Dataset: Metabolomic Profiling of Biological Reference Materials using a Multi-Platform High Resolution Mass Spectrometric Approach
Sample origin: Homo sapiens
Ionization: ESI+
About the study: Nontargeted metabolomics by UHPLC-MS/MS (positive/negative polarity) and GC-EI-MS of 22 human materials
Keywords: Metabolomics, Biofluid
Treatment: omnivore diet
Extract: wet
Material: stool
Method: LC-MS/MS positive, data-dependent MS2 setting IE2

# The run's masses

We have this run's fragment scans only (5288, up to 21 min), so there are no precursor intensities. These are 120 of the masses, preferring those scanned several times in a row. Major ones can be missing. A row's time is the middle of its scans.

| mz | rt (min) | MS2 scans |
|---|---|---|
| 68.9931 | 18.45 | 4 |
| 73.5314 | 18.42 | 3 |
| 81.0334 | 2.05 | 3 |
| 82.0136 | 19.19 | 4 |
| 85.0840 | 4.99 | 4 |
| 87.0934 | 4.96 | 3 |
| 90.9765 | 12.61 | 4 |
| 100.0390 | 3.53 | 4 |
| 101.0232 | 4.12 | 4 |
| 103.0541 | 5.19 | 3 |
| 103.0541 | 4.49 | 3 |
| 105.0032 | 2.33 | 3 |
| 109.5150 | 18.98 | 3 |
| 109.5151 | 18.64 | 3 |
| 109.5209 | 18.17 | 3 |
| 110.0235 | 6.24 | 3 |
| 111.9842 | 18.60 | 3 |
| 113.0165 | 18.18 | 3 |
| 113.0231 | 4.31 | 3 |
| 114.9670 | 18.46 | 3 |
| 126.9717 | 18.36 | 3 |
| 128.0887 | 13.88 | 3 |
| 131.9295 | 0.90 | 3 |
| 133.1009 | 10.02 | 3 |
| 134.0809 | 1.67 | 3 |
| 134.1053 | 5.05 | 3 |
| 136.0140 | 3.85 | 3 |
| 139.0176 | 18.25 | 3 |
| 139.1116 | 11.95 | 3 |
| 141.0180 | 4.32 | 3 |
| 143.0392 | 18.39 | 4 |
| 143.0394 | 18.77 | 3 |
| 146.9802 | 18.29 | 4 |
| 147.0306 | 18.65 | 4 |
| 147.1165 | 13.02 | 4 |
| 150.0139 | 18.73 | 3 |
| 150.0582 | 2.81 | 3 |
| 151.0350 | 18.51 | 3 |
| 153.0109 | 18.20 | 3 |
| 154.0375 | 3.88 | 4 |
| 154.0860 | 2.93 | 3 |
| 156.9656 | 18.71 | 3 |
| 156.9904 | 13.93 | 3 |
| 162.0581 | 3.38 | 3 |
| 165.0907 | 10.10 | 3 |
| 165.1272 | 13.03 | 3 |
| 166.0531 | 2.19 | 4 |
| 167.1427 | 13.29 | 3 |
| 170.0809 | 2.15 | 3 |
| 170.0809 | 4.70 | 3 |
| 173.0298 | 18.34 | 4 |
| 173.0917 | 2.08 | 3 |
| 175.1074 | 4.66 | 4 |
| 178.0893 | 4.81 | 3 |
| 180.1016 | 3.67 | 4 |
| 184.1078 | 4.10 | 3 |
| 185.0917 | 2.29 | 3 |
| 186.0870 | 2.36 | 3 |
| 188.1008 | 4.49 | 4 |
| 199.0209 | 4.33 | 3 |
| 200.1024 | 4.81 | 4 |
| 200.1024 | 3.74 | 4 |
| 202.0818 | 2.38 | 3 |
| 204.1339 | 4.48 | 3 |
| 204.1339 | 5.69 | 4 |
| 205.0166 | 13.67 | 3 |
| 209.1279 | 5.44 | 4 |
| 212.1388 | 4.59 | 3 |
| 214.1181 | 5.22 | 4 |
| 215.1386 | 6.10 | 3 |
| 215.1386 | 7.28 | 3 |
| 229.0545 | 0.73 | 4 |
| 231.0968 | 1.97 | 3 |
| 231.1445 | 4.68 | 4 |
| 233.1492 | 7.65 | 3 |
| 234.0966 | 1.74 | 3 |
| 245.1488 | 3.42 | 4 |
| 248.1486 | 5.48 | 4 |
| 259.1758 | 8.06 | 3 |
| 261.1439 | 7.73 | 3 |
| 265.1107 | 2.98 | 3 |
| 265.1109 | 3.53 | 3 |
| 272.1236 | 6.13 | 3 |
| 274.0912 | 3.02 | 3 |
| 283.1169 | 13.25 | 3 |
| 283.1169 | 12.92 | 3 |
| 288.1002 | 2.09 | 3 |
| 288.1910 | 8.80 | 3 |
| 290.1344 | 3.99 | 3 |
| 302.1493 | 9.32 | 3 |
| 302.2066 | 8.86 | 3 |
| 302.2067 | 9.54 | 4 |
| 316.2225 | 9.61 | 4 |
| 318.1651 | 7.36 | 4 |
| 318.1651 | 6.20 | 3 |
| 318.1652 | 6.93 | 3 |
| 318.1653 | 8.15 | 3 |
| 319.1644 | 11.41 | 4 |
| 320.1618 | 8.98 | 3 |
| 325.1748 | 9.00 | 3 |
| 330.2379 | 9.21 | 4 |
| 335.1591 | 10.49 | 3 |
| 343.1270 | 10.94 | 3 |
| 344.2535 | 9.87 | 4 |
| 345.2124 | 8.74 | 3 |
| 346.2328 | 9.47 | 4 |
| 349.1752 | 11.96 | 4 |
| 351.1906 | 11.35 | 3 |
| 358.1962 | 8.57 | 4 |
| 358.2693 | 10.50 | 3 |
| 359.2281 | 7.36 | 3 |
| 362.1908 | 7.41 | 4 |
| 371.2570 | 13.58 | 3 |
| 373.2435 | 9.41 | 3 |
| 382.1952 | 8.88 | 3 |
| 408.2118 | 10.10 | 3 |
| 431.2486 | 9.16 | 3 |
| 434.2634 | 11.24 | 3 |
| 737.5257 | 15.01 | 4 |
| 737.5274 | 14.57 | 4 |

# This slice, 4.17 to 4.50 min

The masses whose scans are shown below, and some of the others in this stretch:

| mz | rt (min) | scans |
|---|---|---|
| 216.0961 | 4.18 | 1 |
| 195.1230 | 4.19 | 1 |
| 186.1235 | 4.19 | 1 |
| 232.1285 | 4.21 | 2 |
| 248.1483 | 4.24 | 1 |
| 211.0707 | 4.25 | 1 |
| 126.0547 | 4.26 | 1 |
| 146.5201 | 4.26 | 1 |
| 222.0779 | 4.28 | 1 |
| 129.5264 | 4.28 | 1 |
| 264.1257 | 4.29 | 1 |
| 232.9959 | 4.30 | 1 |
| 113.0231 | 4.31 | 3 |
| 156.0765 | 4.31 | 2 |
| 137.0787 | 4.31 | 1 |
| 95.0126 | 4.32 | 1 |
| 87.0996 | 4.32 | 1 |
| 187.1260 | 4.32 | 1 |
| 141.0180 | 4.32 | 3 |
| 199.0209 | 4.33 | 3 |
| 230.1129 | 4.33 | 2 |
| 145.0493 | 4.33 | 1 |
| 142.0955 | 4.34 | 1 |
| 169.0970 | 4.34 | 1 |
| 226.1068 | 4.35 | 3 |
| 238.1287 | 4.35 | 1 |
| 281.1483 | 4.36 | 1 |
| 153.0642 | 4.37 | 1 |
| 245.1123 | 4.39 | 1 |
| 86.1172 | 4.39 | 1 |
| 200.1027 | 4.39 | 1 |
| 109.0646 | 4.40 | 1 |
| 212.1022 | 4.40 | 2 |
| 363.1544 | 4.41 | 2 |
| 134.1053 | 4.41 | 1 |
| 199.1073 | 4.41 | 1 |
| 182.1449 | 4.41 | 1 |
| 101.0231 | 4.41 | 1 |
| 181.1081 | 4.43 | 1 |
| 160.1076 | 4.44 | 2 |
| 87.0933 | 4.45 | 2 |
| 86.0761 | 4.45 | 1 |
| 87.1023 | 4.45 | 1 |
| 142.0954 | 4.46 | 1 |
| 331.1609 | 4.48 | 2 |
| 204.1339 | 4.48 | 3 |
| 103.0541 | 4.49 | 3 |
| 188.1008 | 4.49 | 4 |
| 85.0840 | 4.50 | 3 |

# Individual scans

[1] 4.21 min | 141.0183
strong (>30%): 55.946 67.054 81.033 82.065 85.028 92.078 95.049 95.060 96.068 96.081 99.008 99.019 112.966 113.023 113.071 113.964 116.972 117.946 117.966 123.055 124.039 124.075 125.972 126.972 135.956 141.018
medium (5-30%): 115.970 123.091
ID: The ion is C6H5O4+. This scan alone may not settle the call.

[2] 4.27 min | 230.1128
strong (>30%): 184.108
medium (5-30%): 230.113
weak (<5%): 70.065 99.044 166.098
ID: Fragments: 184.108 C8H14N3O2+, 70.065 C4H8N+. Likely formula C9H15N3O4 ([M+H]+, ion C9H16N3O4+). Estimated probability 0.90. Likely class: Carboxylic acids and derivatives.

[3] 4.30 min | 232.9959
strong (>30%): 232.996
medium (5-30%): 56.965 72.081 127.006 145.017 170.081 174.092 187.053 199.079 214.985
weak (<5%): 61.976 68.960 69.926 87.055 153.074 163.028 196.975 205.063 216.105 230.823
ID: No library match. Formula: undetermined. Precursor loses H2O to 214.985, 2 H2O to 196.975, C6H8O6 to 56.965.

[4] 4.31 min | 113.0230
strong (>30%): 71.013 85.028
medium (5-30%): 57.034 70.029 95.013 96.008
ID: The ion is C5H5O3+. Estimated probability 1.00.

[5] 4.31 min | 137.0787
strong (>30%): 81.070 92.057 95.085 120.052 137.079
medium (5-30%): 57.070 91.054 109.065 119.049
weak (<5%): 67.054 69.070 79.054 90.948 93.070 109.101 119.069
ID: The ion is C8H10NO+. The selected precursor is its M+1 isotope peak.

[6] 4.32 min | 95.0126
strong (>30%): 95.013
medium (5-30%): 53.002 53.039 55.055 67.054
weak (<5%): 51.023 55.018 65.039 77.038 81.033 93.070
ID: Best ion formula, uncertain: C5H3O2+.

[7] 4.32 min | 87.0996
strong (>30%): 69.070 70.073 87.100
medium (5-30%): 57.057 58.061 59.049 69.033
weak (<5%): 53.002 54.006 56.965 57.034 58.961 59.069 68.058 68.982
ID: The ion is C5H12N+. The selected precursor is its M+1 isotope peak. Estimated probability 0.98.

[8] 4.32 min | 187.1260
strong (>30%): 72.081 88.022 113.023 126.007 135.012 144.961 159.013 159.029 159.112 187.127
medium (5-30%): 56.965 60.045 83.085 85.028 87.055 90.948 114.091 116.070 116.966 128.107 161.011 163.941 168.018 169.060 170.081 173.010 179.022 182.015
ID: Best ion formula, uncertain: C9H19N2S+. This scan alone may not settle the call. Some main peaks are unassigned, so the spectrum may be mixed.

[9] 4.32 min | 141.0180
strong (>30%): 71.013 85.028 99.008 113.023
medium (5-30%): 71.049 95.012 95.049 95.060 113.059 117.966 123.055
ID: The ion is C6H5O4+. Estimated probability 1.00.
Possible structures (probability): 12% Tricarballylic acid, O=C(O)CC(CC(=O)O)C(=O)O as [M+H-2H2O]+ | 6% 2-(4-hydroxy-5-oxo-2H-furan-2-yl)acetic acid, O=C(O)CC1C=C(O)C(=O)O1 as [M+H-H2O]+ | 5% 2-(2,5-dioxooxolan-3-yl)acetic acid, O=C(O)CC1CC(=O)OC1=O as [M+H-H2O]+ | 3% 2-[(2S)-3-hydroxy-5-oxo-2H-furan-2-yl]acetic acid, O=C(O)CC1OC(=O)C=C1O as [M+H-H2O]+ | 74% none of these

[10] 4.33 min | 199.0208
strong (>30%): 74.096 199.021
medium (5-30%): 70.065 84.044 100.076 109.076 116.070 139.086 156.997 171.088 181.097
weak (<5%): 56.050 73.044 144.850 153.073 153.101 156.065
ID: The ion is C6H8NaO6+. Another ion of the same compound would help confirm this.

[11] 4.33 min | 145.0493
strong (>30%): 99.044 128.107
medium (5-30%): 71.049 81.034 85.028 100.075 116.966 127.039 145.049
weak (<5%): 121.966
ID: The ion is C6H9O4+.

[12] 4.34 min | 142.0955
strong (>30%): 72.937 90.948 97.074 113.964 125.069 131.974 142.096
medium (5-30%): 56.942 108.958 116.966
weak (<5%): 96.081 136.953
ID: Likely inorganic or metal-containing ion. Estimated probability 0.80.

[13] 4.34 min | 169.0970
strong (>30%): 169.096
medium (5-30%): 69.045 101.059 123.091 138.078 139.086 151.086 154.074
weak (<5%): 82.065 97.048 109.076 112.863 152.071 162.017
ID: Peaks explained: 151.086 C8H11N2O+, 139.086 C7H11N2O+, 123.091 C7H11N2+, 109.076 C6H9N2+, 101.059 C5H9O2+, 69.045 C3H5N2+. Likely formula C8H12N2O2 ([M+H]+, ion C8H13N2O2+). Estimated probability 0.97.
Possible structures for C8H12N2O2 [M+H]+ (probability): 17% 5-imidazol-1-ylpentanoic acid, O=C(O)CCCCn1ccnc1 | 6% 4,5-dimethoxybenzene-1,2-diamine, COc1cc(N)c(N)cc1OC | 77% none of these

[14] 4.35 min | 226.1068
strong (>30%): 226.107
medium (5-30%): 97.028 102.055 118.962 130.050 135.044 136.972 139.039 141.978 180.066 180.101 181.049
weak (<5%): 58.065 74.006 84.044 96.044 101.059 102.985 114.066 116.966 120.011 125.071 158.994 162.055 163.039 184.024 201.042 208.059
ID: Likely formula C11H15NO4 ([M+H]+, ion C11H16NO4+). Estimated probability 0.98. Likely class: Carboxylic acids and derivatives.

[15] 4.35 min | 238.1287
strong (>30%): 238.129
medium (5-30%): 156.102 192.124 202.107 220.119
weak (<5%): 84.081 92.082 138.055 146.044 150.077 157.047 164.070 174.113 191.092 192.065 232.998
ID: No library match. Formula: undetermined. Precursor loses H2O to 220.119, 2 H2O to 202.107, CH2O2 to 192.124. By mass alone: 174.113 C8H16NO3+, 150.077 C6H8N5+, 84.081 C5H10N+.

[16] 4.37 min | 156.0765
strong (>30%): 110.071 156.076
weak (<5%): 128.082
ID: [M+H]+ of C6H9N3O2, probably histidine, NC(Cc1c[nH]cn1)C(=O)O. Estimated probability 0.75.
Possible structures for C6H9N3O2 [M+H]+ (probability): 75% histidine, NC(Cc1c[nH]cn1)C(=O)O | 25% none of these

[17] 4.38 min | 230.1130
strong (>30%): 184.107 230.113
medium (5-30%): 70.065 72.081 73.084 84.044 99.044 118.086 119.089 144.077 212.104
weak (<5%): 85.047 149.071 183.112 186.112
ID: Assigned product ions: 184.107 C8H14N3O2+, 118.086 C5H12NO2+, 99.044 C5H7O2+. Likely formula C9H15N3O4 ([M+H]+, ion C9H16N3O4+). Estimated probability 0.84. Likely class: Carboxylic acids and derivatives.

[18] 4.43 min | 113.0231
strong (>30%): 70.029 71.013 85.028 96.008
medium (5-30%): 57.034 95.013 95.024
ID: The ion is C5H5O3+. This scan alone may not settle the call.

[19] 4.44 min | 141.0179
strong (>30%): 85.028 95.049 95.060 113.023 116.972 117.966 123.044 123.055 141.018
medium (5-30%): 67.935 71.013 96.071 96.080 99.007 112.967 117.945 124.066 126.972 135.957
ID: The ion is C6H5O4+. This scan alone may not settle the call.

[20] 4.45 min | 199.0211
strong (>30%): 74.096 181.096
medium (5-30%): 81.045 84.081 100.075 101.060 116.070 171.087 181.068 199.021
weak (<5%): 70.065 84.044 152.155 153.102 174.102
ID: Best ion formula, uncertain: C6H8NaO6+. Another ion of the same compound would help confirm this. Some main peaks are unassigned, so the spectrum may be mixed.

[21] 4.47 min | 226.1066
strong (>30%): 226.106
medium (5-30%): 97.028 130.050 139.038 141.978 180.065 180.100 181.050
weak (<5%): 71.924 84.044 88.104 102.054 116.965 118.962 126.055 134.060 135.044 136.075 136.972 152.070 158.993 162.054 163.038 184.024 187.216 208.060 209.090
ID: Likely formula C11H15NO4 ([M+H]+, ion C11H16NO4+). Estimated probability 0.97. Likely class: Carboxylic acids and derivatives.

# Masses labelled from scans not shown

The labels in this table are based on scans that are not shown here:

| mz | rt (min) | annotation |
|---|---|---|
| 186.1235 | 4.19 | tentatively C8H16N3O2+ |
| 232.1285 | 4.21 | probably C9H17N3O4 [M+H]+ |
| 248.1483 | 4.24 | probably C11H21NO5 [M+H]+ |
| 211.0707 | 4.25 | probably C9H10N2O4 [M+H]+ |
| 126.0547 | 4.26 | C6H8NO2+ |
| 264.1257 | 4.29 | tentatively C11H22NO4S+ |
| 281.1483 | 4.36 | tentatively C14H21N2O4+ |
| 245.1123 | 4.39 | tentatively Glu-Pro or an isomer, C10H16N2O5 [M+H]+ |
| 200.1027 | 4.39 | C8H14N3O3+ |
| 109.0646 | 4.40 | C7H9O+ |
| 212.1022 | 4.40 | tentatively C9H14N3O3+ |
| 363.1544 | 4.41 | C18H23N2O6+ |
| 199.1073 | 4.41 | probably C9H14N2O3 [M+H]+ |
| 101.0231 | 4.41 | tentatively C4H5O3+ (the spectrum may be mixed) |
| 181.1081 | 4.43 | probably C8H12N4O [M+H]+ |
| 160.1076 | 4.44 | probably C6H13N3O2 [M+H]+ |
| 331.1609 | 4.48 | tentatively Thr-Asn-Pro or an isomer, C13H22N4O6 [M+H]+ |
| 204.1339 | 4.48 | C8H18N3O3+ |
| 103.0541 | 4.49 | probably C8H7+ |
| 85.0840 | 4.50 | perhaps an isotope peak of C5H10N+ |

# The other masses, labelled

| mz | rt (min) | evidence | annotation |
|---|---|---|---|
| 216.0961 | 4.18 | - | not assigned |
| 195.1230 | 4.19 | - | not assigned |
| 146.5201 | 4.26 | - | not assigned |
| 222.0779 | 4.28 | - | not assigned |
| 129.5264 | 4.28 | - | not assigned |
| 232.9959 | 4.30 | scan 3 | not assigned |
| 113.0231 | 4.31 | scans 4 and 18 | C5H5O3+ |
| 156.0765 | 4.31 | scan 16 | likely histidine, C6H9N3O2 [M+H]+ |
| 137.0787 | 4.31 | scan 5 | perhaps an isotope peak of C8H10NO+ |
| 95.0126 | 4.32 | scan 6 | tentatively C5H3O2+ |
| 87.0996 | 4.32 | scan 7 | perhaps an isotope peak of C5H12N+ |
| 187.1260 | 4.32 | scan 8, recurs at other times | tentatively C9H19N2S+ (the spectrum may be mixed) (perhaps background, or a peak's tail) |
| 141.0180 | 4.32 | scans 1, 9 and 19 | probably C6H5O4+ |
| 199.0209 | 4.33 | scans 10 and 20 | probably C6H8NaO6+ |
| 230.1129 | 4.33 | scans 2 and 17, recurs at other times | probably C9H15N3O4 [M+H]+ (perhaps background, or a peak's tail) |
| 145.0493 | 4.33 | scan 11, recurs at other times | probably C6H9O4+ (perhaps background, or a peak's tail) |
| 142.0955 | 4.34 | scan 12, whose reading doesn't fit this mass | not assigned |
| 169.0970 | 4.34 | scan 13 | probably C8H12N2O2 [M+H]+ |
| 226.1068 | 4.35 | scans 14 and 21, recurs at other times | probably C11H15NO4 [M+H]+ (perhaps background, or a peak's tail) |
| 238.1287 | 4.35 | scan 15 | not assigned |
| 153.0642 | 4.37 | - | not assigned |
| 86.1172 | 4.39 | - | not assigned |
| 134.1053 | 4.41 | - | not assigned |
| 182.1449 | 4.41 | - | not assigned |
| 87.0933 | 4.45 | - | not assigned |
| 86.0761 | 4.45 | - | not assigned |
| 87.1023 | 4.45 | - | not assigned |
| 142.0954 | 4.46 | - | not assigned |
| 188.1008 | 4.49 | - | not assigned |